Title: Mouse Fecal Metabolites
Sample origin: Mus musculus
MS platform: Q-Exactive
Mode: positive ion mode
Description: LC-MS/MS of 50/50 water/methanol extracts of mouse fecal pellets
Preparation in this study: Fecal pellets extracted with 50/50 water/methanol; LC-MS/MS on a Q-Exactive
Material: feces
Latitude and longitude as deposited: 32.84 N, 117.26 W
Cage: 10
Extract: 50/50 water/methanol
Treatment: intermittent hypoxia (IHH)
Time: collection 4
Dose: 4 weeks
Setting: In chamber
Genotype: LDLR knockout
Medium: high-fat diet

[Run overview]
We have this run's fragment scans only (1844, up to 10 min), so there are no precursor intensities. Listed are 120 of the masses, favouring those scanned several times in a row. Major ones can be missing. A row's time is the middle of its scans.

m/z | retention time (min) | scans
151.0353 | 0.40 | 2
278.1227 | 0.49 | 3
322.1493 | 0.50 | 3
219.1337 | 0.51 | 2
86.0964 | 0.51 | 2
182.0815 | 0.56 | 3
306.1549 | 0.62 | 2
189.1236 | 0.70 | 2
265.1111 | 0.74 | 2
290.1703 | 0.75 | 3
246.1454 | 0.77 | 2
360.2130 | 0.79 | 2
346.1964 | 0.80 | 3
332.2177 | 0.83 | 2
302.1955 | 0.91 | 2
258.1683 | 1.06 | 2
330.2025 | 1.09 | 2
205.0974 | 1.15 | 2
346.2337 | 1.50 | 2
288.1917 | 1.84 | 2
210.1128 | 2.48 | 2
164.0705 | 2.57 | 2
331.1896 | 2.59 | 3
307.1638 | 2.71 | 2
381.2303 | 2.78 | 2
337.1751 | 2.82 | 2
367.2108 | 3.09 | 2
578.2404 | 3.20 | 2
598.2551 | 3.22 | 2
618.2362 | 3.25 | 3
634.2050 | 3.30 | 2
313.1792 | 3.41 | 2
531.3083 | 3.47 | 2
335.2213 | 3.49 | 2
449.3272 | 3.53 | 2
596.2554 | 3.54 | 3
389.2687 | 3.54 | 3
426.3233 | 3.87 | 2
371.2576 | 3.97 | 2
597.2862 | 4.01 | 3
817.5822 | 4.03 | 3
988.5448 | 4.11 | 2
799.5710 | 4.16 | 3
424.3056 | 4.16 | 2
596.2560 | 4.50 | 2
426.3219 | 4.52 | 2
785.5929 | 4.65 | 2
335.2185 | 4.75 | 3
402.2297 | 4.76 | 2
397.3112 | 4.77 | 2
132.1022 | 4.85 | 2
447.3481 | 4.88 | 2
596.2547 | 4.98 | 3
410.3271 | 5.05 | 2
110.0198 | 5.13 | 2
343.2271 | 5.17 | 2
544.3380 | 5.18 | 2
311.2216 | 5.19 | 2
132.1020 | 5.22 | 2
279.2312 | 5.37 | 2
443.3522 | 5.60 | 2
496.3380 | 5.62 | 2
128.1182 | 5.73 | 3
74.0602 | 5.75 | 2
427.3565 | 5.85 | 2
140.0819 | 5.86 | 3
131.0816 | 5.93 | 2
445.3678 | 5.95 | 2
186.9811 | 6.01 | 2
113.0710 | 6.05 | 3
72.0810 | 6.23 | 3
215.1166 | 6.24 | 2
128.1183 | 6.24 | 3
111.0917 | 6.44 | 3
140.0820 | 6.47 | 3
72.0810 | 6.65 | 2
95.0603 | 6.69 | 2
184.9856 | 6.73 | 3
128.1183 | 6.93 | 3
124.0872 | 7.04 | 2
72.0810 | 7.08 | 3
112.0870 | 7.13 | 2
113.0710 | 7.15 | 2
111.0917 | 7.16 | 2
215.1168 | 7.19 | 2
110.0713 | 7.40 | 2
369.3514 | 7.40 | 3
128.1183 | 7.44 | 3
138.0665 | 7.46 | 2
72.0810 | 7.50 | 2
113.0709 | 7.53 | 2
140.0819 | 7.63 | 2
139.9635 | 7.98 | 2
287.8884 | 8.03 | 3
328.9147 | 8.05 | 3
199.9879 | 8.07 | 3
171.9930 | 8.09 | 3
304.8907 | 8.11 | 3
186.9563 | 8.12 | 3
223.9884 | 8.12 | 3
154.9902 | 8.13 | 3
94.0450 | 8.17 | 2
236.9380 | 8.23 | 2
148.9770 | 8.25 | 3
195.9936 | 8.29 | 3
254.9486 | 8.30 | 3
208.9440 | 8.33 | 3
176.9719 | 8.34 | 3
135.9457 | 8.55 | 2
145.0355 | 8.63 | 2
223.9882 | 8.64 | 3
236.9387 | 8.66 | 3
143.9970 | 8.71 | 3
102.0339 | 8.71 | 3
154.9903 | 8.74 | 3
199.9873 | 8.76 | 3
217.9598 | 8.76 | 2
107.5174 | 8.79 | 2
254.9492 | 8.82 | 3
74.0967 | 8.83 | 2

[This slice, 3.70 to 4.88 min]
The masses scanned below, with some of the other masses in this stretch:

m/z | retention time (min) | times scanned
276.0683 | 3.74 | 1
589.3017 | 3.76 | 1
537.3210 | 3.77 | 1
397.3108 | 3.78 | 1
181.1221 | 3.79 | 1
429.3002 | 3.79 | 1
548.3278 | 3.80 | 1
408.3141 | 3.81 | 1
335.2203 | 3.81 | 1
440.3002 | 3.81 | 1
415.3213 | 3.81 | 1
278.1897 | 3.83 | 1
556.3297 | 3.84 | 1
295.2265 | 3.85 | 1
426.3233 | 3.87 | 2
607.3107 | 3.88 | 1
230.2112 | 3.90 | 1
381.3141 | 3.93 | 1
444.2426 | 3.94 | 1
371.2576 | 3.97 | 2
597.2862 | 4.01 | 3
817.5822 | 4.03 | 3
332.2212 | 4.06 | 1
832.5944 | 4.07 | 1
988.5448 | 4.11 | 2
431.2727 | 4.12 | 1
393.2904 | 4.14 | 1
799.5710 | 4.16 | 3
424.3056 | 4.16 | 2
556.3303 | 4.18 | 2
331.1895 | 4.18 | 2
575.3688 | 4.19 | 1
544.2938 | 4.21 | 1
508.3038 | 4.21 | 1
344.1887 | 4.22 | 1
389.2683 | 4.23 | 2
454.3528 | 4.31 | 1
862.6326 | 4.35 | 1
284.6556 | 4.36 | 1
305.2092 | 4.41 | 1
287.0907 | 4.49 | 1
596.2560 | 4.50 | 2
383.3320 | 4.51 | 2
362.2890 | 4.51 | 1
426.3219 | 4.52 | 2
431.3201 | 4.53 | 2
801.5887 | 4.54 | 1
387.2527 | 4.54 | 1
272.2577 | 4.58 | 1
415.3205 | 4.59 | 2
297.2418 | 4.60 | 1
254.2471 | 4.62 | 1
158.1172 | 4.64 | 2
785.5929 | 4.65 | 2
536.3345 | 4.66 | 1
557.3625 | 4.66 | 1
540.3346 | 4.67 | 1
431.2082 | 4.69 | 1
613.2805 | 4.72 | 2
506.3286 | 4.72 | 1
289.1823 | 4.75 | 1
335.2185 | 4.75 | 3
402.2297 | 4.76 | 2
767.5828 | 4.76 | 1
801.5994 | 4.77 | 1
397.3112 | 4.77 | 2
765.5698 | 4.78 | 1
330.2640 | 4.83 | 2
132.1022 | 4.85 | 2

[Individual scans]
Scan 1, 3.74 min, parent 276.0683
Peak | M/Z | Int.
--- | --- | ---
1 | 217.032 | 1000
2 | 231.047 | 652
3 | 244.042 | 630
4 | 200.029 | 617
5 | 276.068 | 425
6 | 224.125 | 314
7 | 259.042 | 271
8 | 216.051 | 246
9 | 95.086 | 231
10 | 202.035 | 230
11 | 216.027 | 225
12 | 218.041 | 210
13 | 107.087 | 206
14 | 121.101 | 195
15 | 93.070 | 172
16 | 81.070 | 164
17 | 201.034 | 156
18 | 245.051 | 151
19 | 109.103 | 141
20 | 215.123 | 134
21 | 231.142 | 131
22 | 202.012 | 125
The ion is C14H14NO3S+. Confidence 0.90.
Peak assignments:
  81.070: C6H9+
  93.070: C7H9+
  200.029: C12H8OS+•
  217.032: C12H9O2S+ loss of C2H5NO
  231.047: C13H11O2S+ loss of CH3NO
  244.042: C13H10NO2S+ loss of CH4O
  245.051: C13H11NO2S+•
  259.042: C14H11O3S+ loss of NH3
  276.068: precursor

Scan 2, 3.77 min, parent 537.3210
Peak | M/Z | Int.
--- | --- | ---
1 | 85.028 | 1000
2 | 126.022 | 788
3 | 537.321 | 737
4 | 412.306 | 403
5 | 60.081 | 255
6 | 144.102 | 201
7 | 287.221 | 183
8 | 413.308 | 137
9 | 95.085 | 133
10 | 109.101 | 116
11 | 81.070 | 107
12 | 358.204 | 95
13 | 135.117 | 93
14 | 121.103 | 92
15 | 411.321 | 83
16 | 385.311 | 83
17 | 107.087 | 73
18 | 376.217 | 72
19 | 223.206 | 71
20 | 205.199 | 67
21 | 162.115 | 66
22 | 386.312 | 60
Ion C25H49N2O8S+, likely [M+H]+ of C25H48N2O8S; structure open. Confidence 0.97. Likely class: Fatty Acyls.
Peak assignments:
  60.081: C3H10N+
  81.070: C6H9+
  85.028: C4H5O2+
  95.085: C7H11+
  109.101: C8H13+
  126.022: C2H8NO3S+
  135.117: C10H15+
  144.102: C7H14NO2+
  223.206: C15H27O+
  287.221: C16H31O4+
  358.204: C18H32NO4S+
  376.217: C18H34NO5S+
  411.321: C23H43N2O4+
  412.306: C23H42NO5+
  537.321: precursor
Possible structures for C25H48N2O8S [M+H]+ (probability):
  C[N+](C)(C)CC(CC(=O)[O-])OC(=O)CCCCCCCCCCCCCCC(=O)NCCS(=O)(=O)O (in silico), p=0.21
  something else, p=0.79

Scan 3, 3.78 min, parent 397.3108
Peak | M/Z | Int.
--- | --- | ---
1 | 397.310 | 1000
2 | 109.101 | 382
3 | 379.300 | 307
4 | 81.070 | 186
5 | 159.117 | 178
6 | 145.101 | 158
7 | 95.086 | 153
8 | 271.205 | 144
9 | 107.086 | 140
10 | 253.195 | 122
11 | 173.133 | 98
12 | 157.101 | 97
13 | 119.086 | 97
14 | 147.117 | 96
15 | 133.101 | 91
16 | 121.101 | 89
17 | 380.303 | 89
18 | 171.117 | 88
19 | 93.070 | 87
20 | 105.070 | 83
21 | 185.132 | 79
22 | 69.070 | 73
The ion is C27H41O2+. Confidence 1.00. Likely class: Steroids and steroid derivatives.
Peak assignments:
  69.070: C5H9+
  81.070: C6H9+
  93.070: C7H9+
  95.086: C7H11+
  105.070: C8H9+
  107.086: C8H11+
  109.101: C8H13+
  119.086: C9H11+
  121.101: C9H13+
  133.101: C10H13+
  145.101: C11H13+
  147.117: C11H15+
  157.101: C12H13+
  159.117: C12H15+
  171.117: C13H15+
  173.133: C13H17+
  185.132: C14H17+
  253.195: C19H25+
  271.205: C19H27O+
  379.300: C27H39O+ loss of H2O
  397.310: precursor

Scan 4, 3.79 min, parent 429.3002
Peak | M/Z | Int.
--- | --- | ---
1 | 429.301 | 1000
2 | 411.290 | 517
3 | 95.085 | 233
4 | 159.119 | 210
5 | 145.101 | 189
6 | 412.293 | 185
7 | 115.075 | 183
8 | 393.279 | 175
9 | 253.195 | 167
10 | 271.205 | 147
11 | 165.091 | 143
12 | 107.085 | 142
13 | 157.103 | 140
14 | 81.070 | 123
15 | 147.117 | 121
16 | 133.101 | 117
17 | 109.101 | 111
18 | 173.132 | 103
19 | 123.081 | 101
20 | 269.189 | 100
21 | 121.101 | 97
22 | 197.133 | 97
The ion is C27H41O4+. Confidence 1.00.
Peak assignments:
  81.070: C6H9+
  95.085: C7H11+
  107.085: C8H11+
  109.101: C8H13+
  115.075: C6H11O2+
  121.101: C9H13+
  123.081: C8H11O+
  133.101: C10H13+
  145.101: C11H13+
  147.117: C11H15+
  165.091: C10H13O2+
  173.132: C13H17+
  197.133: C15H17+
  253.195: C19H25+
  269.189: C19H25O+
  271.205: C19H27O+
  393.279: C27H37O2+ loss of 2 H2O
  411.290: C27H39O3+ loss of H2O
  429.301: precursor

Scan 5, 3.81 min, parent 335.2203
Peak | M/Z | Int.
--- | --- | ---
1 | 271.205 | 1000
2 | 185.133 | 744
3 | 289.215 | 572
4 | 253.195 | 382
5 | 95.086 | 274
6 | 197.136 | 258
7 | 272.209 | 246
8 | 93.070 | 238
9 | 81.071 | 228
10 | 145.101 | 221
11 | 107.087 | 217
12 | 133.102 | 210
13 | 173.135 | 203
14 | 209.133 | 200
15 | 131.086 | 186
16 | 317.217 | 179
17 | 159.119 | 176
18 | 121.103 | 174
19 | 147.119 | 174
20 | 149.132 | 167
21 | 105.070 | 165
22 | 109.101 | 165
Ion C20H31O4+, likely [M+H]+ of C20H30O4; structure open. Confidence 0.93.
Peak assignments:
  81.071: C6H9+
  93.070: C7H9+
  95.086: C7H11+
  105.070: C8H9+
  109.101: C8H13+
  131.086: C10H11+
  133.102: C10H13+
  145.101: C11H13+
  149.132: C11H17+
  185.133: C14H17+
  253.195: C19H25+
  271.205: C19H27O+ loss of CH2O2 + H2O
  289.215: C19H29O2+ loss of CH2O2
Possible structures for C20H30O4 [M+H]+ (probability):
  Agathic acid, C=C1CCC2C(C)(C(=O)O)CCCC2(C)C1CCC(C)=CC(=O)O, p=0.17
  C=CC1(C)CC(O)C2(CCC3C(C)(C(=O)O)CCCC3(C)C2=O)C1, p=0.11
  CC1(C(=O)O)CCCC2(C)C3CCC4CC3(CCC12)CC4C(=O)O, p=0.07
  something else, p=0.65

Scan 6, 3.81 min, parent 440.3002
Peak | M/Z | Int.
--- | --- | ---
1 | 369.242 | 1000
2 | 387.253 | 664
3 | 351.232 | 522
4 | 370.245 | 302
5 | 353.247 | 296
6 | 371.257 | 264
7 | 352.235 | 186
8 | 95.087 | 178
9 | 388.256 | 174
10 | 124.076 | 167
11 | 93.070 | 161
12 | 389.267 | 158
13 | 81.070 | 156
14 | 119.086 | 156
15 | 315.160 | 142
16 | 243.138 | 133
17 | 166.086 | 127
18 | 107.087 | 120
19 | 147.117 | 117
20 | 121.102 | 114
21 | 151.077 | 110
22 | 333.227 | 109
Ion C24H42NO6+, likely [M+NH4]+ of C24H38O6; structure open. Confidence 0.95. Likely class: Steroids and steroid derivatives.
Peak assignments:
  81.070: C6H9+
  93.070: C7H9+
  95.087: C7H11+
  119.086: C9H11+
  121.102: C9H13+
  147.117: C11H15+
  166.086: C9H12NO2+
  333.227: C17H33O6+
  351.232: C24H31O2+
  369.242: C24H33O3+
  387.253: C24H35O4+ loss of 2 H2O + NH3
Possible structures for C24H38O6 [M+NH4]+ (probability):
  CC(CCC(=O)O)C1CCC2C3C(=O)C(O)C4CC(O)CCC4(C)C3CC(O)C12C, p=0.08
  CC(CCC(=O)O)C1CCC2C3C(O)CC4CC(O)CCC4(C)C3C(O)C(=O)C12C, p=0.05
  something else, p=0.87

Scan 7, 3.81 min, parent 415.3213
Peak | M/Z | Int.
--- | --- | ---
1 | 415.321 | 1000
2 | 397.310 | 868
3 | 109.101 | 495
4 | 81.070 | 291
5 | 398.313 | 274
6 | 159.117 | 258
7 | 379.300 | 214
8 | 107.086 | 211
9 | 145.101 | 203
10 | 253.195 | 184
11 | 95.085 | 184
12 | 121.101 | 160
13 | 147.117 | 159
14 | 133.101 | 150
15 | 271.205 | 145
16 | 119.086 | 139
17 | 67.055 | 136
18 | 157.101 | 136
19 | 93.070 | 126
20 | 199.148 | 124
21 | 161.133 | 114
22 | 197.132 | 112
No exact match. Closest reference: zymosterone, CC(C)=CCCC(C)C1CCC2C3=C(CCC21C)C1(C)CCC(=O)CC1CC3 ([M+H]+ 383.3308), shifted by +31.9898 (+O2). 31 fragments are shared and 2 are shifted. Formula C27H42O3, [M+H]+. The scaffold is a hypothesis.
Peak assignments:
  81.070: C6H9+
  93.070: C7H9+
  95.085: C7H11+
  107.086: C8H11+
  109.101: C8H13+
  119.086: C9H11+
  121.101: C9H13+
  133.101: C10H13+
  145.101: C11H13+
  147.117: C11H15+
  157.101: C12H13+
  159.117: C12H15+
  161.133: C12H17+
  199.148: C15H19+
  253.195: C19H25+
  271.205: C19H27O+
  397.310: C27H41O2+ loss of H2O
  415.321: precursor

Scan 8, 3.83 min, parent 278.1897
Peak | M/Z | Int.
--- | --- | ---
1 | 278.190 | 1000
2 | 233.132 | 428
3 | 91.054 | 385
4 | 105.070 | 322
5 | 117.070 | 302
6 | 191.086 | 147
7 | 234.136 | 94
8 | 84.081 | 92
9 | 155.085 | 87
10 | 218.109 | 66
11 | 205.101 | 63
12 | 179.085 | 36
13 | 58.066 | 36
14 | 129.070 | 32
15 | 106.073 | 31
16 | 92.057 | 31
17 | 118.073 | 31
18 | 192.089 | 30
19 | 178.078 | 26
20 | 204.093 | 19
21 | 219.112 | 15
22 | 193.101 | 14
Level 2: Amitriptyline | C20H23N | [M+H]+ | CN(C)CCC=C1c2ccccc2CCc2ccccc21.
Peak assignments:
  58.066: C3H8N+ dimethyliminium
  84.081: C5H10N+
  91.054: C7H7+ benzyl/tropylium
  105.070: C8H9+
  117.070: C9H9+
  129.070: C10H9+
  155.085: C12H11+
  179.085: C14H11+ loss of C6H13N
  191.086: C15H11+ loss of C5H13N
  193.101: C15H13+ loss of C5H11N
  205.101: C16H13+ (*C=C1c2ccccc2CCc2ccccc21)
  218.109: C17H14+•
  233.132: C18H17+ loss of C2H7N
  278.190: precursor

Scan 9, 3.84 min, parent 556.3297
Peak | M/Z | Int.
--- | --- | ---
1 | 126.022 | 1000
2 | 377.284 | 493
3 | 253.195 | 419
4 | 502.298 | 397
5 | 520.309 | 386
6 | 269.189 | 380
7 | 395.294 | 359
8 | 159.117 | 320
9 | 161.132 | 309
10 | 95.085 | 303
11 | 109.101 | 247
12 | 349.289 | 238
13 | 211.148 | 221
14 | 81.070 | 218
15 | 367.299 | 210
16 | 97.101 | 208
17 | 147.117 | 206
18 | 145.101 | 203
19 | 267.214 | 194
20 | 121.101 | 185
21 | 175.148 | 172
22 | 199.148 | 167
Ion C29H50NO7S+, likely [M+H]+ of C29H49NO7S; structure open. Confidence 0.85. Likely class: Steroids and steroid derivatives.
Peak assignments:
  81.070: C6H9+
  95.085: C7H11+
  97.101: C7H13+
  109.101: C8H13+
  121.101: C9H13+
  126.022: C2H8NO3S+
  145.101: C11H13+
  147.117: C11H15+
  159.117: C12H15+
  161.132: C12H17+
  175.148: C13H19+
  199.148: C15H19+
  211.148: C16H19+
  253.195: C19H25+
  267.214: C17H31S+
  269.189: C19H25O+
  349.289: C26H37+
  367.299: C26H39O+
  377.284: C27H37O+
  395.294: C27H39O2+
  502.298: C29H44NO4S+ loss of 3 H2O
  520.309: C29H46NO5S+ loss of 2 H2O

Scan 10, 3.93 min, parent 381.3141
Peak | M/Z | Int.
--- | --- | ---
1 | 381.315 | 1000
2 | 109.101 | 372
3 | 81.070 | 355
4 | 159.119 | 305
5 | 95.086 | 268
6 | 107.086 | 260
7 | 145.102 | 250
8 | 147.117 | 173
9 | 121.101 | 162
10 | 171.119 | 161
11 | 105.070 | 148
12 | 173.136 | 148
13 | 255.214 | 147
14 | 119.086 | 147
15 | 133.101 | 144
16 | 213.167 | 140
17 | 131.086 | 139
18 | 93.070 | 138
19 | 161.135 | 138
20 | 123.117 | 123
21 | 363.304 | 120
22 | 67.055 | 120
The ion is C27H41O+. Confidence 1.00. Likely class: Steroids and steroid derivatives. May be an in-source fragment.
Peak assignments:
  67.055: C5H7+
  81.070: C6H9+
  93.070: C7H9+
  95.086: C7H11+
  105.070: C8H9+
  107.086: C8H11+
  109.101: C8H13+
  119.086: C9H11+
  121.101: C9H13+
  123.117: C9H15+
  131.086: C10H11+
  133.101: C10H13+
  145.102: C11H13+
  147.117: C11H15+
  363.304: C27H39+ loss of H2O
  381.315: precursor

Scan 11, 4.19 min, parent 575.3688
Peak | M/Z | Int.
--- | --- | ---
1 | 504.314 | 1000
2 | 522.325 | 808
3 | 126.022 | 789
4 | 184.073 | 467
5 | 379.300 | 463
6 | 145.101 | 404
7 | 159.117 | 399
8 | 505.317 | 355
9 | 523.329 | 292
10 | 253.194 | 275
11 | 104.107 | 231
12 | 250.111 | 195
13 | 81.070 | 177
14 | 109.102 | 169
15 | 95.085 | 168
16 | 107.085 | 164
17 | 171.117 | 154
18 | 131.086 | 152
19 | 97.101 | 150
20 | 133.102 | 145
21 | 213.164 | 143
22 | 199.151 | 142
Formula only (level 4): C29H51NO7S, [M+NH4]+.
Peak assignments:
  81.070: C6H9+
  95.085: C7H11+
  97.101: C7H13+
  104.107: C5H14NO+
  107.085: C8H11+
  126.022: C2H8NO3S+
  131.086: C10H11+
  133.102: C10H13+
  145.101: C11H13+
  159.117: C12H15+
  171.117: C13H15+
  199.151: C12H23S+
  213.164: C16H21+
  250.111: C10H20NO4S+
  253.194: C19H25+
  504.314: C29H46NO4S+
  522.325: C29H48NO5S+ loss of 2 H2O + NH3

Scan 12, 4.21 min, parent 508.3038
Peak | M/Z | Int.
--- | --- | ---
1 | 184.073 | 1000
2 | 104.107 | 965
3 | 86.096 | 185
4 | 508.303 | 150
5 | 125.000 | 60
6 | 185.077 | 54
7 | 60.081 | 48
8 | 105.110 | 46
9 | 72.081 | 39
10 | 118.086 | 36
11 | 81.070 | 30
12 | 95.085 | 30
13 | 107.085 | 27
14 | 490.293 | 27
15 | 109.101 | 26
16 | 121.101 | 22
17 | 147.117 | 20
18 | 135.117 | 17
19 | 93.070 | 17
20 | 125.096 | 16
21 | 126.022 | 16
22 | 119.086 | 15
The ion is C24H47NO8P+. Confidence 0.94. Likely class: Glycerophospholipids.
Peak assignments:
  60.081: C3H10N+
  86.096: C5H12N+
  104.107: C5H14NO+
  125.000: C2H6O4P+
  184.073: C5H15NO4P+
  508.303: precursor

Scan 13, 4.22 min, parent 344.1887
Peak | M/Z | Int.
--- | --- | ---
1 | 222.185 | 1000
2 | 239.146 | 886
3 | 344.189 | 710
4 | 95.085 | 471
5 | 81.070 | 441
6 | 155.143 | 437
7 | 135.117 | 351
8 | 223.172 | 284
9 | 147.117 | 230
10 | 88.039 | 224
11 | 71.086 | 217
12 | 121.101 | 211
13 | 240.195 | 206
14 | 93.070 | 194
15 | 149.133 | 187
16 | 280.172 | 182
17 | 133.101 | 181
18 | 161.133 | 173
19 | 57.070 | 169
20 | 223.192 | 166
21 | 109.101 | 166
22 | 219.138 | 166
Ion C17H30NO4S+, likely [M+H]+ of C17H29NO4S; structure open. Confidence 0.71.
Peak assignments:
  57.070: C4H9+
  71.086: C5H11+
  81.070: C6H9+
  88.039: C3H6NO2+
  93.070: C7H9+
  95.085: C7H11+
  109.101: C8H13+
  121.101: C9H13+
  133.101: C10H13+
  135.117: C10H15+
  147.117: C11H15+
  149.133: C11H17+
  155.143: C10H19O+
  161.133: C12H17+
  219.138: C14H19O2+
  222.185: C14H24NO+
  239.146: C14H23OS+
  240.195: C14H26NO2+
  280.172: C16H26NOS+ loss of CH2O2 + H2O
  344.189: precursor

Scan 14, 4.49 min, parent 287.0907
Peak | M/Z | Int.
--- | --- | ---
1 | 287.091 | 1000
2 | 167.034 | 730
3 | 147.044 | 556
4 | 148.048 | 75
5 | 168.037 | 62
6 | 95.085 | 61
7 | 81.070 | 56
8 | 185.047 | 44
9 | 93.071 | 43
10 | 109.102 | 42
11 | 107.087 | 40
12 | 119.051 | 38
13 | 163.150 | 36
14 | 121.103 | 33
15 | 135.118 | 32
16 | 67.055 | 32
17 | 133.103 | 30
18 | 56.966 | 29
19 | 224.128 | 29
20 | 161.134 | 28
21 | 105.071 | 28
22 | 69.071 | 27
The ion is C16H15O5+. May be an in-source fragment. Confidence 0.96.
Peak assignments:
  67.055: C5H7+
  81.070: C6H9+
  93.071: C7H9+
  147.044: C9H7O2+
  167.034: C8H7O4+
  287.091: precursor

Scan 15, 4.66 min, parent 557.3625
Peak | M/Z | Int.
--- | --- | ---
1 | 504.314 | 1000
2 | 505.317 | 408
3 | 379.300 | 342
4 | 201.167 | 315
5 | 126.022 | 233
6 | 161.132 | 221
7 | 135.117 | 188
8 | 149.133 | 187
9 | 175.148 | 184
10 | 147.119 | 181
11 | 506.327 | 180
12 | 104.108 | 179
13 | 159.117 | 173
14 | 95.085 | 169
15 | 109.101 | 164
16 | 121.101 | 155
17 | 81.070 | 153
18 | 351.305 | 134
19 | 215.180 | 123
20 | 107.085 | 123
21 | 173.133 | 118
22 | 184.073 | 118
Ion C29H53N2O6S+, likely [M+NH4]+ of C29H49NO6S; structure open. Confidence 0.81. Likely class: Steroids and steroid derivatives.
Peak assignments:
  81.070: C6H9+
  95.085: C7H11+
  107.085: C8H11+
  109.101: C8H13+
  121.101: C9H13+
  126.022: C2H8NO3S+
  135.117: C10H15+
  149.133: C11H17+
  159.117: C12H15+
  161.132: C12H17+
  173.133: C13H17+
  175.148: C13H19+
  201.167: C12H25S+
  215.180: C16H23+
  351.305: C26H39+
  504.314: C29H46NO4S+ loss of 2 H2O + NH3

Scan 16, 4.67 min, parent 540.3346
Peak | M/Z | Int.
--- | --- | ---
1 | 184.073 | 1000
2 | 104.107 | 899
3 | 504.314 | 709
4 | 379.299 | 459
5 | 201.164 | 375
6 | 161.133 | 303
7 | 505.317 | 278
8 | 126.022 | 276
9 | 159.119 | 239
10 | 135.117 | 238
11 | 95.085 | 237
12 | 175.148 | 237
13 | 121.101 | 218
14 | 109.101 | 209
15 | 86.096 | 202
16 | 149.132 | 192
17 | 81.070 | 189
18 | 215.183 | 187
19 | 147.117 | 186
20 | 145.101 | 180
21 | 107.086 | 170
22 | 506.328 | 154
Comes out with scan 15, and together they fit one molecule, C29H49NO6S, as [M+NH4]+ there and [M+H]+ here. Going by this scan only: Mass differences fit 2 H2O to 504.314. Low-mass fragments fit 161.133 C12H17+, 149.132 C11H17+, 147.117 C11H15+, 145.101 C11H13+, 135.117 C10H15+, 121.101 C9H13+, 109.101 C8H13+, 107.086 C8H11+, 104.107 C5H14NO+, 95.085 C7H11+, 86.096 C5H12N+, 81.070 C6H9+. Candidate ion formulas, none certain: C29H50NO6S+ 0.48. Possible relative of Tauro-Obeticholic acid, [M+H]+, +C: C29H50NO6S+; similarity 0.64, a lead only.

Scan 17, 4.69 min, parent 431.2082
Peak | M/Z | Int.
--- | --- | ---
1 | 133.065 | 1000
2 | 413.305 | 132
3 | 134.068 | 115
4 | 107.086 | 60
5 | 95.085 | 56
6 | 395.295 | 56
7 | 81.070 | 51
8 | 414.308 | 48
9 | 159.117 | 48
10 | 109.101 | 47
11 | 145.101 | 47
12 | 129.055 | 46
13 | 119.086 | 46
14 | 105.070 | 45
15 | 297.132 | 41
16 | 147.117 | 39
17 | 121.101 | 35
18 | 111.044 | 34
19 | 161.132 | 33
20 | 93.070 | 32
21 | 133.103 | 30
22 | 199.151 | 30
Ion formula probably C24H31O7+. A better scan would help confirm this. Confidence 0.75.
Peak assignments:
  81.070: C6H9+
  95.085: C7H11+
  105.070: C8H9+
  107.086: C8H11+
  109.101: C8H13+
  119.086: C9H11+
  129.055: C6H9O3+
  133.065: C9H9O+
  145.101: C11H13+
  159.117: C12H15+
  297.132: C15H21O6+

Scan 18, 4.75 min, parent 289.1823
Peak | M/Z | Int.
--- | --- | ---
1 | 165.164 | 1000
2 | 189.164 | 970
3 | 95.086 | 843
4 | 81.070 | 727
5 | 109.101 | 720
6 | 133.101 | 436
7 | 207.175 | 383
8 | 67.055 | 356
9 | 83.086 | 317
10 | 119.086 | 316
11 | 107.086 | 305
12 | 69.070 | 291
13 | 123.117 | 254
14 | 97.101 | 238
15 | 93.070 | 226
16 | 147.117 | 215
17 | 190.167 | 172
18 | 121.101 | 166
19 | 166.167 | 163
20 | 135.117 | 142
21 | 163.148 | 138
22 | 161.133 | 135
Low-mass fragments fit 165.164 C12H21+, 123.117 C9H15+, 109.101 C8H13+, 97.101 C7H13+, 95.086 C7H11+, 83.086 C6H11+, 81.070 C6H9+, 69.070 C5H9+, 67.055 C5H7+. Candidate ion formulas, none certain: C15H29O3S+ 0.28.

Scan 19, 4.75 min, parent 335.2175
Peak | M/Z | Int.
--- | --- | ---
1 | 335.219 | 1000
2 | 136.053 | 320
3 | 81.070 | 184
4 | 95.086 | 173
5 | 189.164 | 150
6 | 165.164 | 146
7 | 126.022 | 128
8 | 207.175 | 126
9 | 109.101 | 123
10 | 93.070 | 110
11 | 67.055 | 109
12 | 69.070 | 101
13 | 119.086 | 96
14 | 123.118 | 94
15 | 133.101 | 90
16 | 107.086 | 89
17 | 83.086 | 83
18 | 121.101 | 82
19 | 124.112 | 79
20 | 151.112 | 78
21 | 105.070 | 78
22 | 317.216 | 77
Ion formula probably C18H32NaO4+. A better scan would help confirm this. Confidence 0.73.
Peak assignments:
  67.055: C5H7+
  69.070: C5H9+
  81.070: C6H9+
  83.086: C6H11+
  93.070: C7H9+
  95.086: C7H11+
  105.070: C8H9+
  107.086: C8H11+
  109.101: C8H13+
  119.086: C9H11+
  121.101: C9H13+
  133.101: C10H13+
  136.053: C8H8O2+•
  151.112: C10H15O+
  165.164: C12H21+
  189.164: C14H21+
  207.175: C14H23O+
  335.219: precursor

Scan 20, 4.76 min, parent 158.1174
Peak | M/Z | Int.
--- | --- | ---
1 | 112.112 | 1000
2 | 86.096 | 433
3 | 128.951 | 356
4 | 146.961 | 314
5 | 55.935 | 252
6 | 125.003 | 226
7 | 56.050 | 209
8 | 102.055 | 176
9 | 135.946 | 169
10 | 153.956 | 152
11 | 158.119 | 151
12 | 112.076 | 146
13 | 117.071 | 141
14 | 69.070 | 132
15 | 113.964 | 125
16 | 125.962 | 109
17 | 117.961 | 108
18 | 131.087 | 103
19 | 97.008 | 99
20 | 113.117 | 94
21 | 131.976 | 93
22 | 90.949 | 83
Ion C8H16NO2+, likely [M+H]+ of C8H15NO2; structure open. Confidence 0.86.
Peak assignments:
  56.050: C3H6N+
  69.070: C5H9+ loss of C3H7NO2
  86.096: C5H12N+ loss of C3H4O2
  102.055: C4H8NO2+ loss of C4H8
  112.076: C6H10NO+ loss of C2H6O
  112.112: C7H14N+ loss of CH2O2
  158.119: precursor

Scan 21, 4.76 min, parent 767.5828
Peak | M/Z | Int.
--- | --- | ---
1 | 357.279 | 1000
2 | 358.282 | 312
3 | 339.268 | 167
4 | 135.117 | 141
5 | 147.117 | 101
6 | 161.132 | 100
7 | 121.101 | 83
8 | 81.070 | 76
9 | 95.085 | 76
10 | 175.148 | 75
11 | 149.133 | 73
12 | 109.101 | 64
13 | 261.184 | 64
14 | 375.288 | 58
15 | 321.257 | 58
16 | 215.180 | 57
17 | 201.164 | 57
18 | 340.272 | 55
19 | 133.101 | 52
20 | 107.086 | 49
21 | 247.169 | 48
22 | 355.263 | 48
[M+H]+ of C48H78O7; a weak lead is CC(CCC(=O)OC1CCC2(C)C(CCC3C2CC(O)C2(C)C(C(C)CCC(=O)O)CCC32)C1)C1CCC2C3CCC4CC(O)CCC4(C)C3CC(O)C12C or something close to it. Confidence 0.51. Likely class: Steroids and steroid derivatives.
Peak assignments:
  81.070: C6H9+
  95.085: C7H11+
  107.086: C8H11+
  109.101: C8H13+
  121.101: C9H13+
  133.101: C10H13+
  135.117: C10H15+
  147.117: C11H15+
  149.133: C11H17+
  161.132: C12H17+
  175.148: C13H19+
  201.164: C15H21+
  215.180: C16H23+
  247.169: C16H23O2+
  261.184: C17H25O2+
  321.257: C24H33+
  339.268: C24H35O+
  355.263: C24H35O2+
  357.279: C24H37O2+
  375.288: C24H39O3+

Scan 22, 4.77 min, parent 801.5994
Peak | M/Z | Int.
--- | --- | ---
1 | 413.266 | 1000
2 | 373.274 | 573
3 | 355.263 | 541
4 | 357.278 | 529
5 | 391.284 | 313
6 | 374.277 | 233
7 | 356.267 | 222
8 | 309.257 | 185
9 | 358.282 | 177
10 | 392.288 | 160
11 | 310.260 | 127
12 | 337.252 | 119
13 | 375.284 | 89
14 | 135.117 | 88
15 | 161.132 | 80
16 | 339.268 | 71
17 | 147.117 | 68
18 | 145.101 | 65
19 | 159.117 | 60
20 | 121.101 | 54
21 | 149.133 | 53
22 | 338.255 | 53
Low-mass fragments fit 161.132 C12H17+, 159.117 C12H15+, 149.133 C11H17+, 147.117 C11H15+, 145.101 C11H13+, 135.117 C10H15+, 121.101 C9H13+.

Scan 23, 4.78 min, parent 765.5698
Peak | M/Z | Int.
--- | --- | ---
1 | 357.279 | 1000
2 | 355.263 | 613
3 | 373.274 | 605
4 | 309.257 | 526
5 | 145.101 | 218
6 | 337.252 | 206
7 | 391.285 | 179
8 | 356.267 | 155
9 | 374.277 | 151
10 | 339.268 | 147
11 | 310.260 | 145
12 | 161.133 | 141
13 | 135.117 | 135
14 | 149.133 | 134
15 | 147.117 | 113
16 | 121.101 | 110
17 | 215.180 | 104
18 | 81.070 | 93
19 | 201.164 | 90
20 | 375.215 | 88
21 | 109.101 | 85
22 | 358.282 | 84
Ion formula probably C48H77O7+. Confidence 0.76.
Peak assignments:
  81.070: C6H9+
  109.101: C8H13+
  121.101: C9H13+
  135.117: C10H15+
  145.101: C11H13+
  147.117: C11H15+
  149.133: C11H17+
  161.133: C12H17+
  201.164: C15H21+
  215.180: C16H23+
  309.257: C23H33+
  337.252: C24H33O+
  339.268: C24H35O+
  355.263: C24H35O2+
  357.279: C24H37O2+
  373.274: C24H37O3+
  375.215: C22H31O5+
  391.285: C24H39O4+

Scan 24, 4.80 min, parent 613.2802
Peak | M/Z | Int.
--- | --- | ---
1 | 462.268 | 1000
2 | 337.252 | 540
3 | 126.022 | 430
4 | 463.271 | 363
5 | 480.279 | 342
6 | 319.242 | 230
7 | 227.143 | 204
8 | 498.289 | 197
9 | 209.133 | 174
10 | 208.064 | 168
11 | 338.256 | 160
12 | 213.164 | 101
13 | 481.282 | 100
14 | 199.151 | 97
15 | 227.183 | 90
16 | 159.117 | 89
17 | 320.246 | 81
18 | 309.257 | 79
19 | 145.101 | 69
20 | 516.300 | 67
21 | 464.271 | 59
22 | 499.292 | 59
[M+NH4]+ of C26H45NO10S2; a weak lead is 3-Sulfocholyltaurine, CC(CCC(=O)NCCS(=O)(=O)O)C1CCC2C3C(O)CC4CC(OS(=O)(=O)O)CCC4(C)C3CC(O)C12C or something close to it. Confidence 0.52. Likely class: Steroids and steroid derivatives.
Peak assignments:
  126.022: C2H8NO3S+
  145.101: C11H13+
  159.117: C12H15+
  199.151: C12H23S+
  208.064: C7H14NO4S+
  213.164: C16H21+
  227.143: C16H19O+
  227.183: C14H27S+
  309.257: C23H33+
  462.268: C22H40NO9+
  516.300: C26H46NO7S+ loss of H3NO3S
Possible structures for C26H45NO10S2 [M+NH4]+ (probability):
  3-Sulfocholyltaurine, CC(CCC(=O)NCCS(=O)(=O)O)C1CCC2C3C(O)CC4CC(OS(=O)(=O)O)CCC4(C)C3CC(O)C12C, p=0.28
  CC(CCC(=O)NCCS(=O)(=O)O)C1CCC2C3C(OS(=O)(=O)O)CC4CC(O)CCC4(C)C3CC(O)C12C, p=0.14
  CC(CCC(=O)NCCS(=O)(=O)O)C1CCC2C3C(O)CC4CC(O)CCC4(C)C3CC(OS(=O)(=O)O)C12C (in silico), p=0.03
  something else, p=0.55

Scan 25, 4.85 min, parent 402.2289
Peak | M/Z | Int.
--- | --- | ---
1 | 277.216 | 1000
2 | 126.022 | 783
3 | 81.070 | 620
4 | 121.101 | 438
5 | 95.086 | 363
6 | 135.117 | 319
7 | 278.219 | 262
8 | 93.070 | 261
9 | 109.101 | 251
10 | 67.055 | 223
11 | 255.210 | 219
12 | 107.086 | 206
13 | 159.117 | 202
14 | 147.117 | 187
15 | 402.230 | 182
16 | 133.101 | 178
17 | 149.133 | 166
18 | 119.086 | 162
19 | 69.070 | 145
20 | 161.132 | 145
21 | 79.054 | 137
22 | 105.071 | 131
Tentatively the lipid FA 18:3;O amide of taurine (C20H35NO5S, [M+H]+). Confidence 0.61.
Peak assignments:
  67.055: C5H7+
  69.070: C5H9+
  79.054: C6H7+
  81.070: C6H9+
  93.070: C7H9+
  95.086: C7H11+
  107.086: C8H11+
  109.101: C8H13+
  119.086: C9H11+
  121.101: C9H13+
  126.022: C2H8NO3S+
  133.101: C10H13+
  135.117: C10H15+
  147.117: C11H15+
  149.133: C11H17+
  159.117: C12H15+
  161.132: C12H17+
  255.210: C19H27+
  277.216: C18H29O2+
  402.230: precursor

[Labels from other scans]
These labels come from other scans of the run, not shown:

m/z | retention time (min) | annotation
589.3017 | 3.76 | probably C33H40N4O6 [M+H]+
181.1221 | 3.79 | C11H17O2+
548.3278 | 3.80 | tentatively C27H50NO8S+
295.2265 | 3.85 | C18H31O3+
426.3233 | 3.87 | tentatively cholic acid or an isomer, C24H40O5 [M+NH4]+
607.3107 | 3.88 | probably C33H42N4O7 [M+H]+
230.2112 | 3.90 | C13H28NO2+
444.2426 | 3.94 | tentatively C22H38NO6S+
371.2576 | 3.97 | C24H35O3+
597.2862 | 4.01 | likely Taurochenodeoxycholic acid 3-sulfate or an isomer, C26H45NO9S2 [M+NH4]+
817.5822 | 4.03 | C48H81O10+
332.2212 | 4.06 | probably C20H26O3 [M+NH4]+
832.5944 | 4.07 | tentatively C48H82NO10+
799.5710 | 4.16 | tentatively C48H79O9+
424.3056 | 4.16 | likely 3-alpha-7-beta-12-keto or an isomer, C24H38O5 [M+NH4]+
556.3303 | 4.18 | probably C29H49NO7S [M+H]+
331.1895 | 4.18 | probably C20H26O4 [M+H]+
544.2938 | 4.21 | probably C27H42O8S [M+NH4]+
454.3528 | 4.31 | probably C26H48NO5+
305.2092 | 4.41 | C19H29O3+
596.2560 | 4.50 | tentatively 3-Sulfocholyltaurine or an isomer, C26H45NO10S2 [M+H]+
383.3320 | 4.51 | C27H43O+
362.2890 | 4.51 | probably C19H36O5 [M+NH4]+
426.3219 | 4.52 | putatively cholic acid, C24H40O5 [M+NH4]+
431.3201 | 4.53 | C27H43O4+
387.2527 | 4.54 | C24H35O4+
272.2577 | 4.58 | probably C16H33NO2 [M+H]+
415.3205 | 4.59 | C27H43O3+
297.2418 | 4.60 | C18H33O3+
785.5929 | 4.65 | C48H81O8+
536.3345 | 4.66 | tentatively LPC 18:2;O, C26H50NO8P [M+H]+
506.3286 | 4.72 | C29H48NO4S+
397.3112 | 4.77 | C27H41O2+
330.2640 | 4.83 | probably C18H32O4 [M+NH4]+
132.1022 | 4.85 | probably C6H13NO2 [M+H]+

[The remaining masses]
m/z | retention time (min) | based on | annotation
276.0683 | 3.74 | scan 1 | C14H14NO3S+
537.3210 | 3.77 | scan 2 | probably C25H48N2O8S [M+H]+
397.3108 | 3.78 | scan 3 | C27H41O2+
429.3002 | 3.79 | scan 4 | C27H41O4+
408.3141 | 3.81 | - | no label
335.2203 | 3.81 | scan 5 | probably C20H30O4 [M+H]+
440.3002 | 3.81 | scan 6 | probably C24H38O6 [M+NH4]+
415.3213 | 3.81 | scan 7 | probably C27H42O3 [M+H]+
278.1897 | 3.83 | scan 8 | putatively Amitriptyline, C20H23N [M+H]+
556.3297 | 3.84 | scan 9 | probably C29H49NO7S [M+H]+
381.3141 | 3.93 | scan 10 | C27H41O+
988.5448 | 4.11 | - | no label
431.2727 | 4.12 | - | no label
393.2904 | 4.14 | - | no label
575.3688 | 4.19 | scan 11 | probably C29H51NO7S [M+NH4]+
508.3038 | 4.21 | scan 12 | C24H47NO8P+
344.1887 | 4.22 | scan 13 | probably C17H29NO4S [M+H]+
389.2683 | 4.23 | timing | probably [M+H-H2O]+ of the molecule that gives 424.3056 (likely 3-alpha-7-beta-12-keto or an isomer)
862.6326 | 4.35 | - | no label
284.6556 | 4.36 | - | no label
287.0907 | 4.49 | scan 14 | probably C16H15O5+
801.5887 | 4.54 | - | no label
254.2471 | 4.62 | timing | probably [M+H-H2O]+ of the molecule that gives 272.2577 (C16H33NO2)
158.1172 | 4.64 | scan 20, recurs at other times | probably C8H15NO2 [M+H]+ (perhaps background, or a peak's tail)
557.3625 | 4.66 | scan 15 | probably C29H49NO6S [M+NH4]+
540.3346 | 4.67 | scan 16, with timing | probably [M+H]+ of the molecule that gives 557.3625 (C29H49NO6S)
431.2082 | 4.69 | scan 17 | tentatively C24H31O7+
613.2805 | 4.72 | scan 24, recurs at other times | tentatively 3-Sulfocholyltaurine or an isomer, C26H45NO10S2 [M+NH4]+ (perhaps background, or a peak's tail)
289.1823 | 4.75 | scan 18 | no label
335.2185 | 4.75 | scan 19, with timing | probably [M+Na]+ of the molecule that gives 330.2640 (C18H32O4)
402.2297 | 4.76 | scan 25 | tentatively FA 18:3;O amide of taurine, C20H35NO5S [M+H]+
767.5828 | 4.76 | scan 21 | tentatively CC(CCC(=O)OC1CCC2(C)C(CCC3C2CC(O)C2(C)C(C(C)CCC(=O)O)CCC32)C1)C1CCC2C3CCC4CC(O)CCC4(C)C3CC(O)C12C or an isomer, C48H78O7 [M+H]+
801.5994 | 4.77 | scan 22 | no label
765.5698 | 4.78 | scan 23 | tentatively C48H77O7+

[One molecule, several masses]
- At 4.16 min, 2 masses probably come from one molecule, likely 3-alpha-7-beta-12-keto or an isomer (C24H38O5): 424.3056 [M+NH4]+ and 389.2683 [M+H-H2O]+.
- At 4.58 min, 2 masses probably come from one molecule, C16H33NO2: 272.2577 [M+H]+ and 254.2471 [M+H-H2O]+.
- At 4.66 min, 2 masses probably come from one molecule, C29H49NO6S: 557.3625 [M+NH4]+ and 540.3346 [M+H]+.
- At 4.83 min, 2 masses probably come from one molecule, C18H32O4: 330.2640 [M+NH4]+ and 335.2185 [M+Na]+.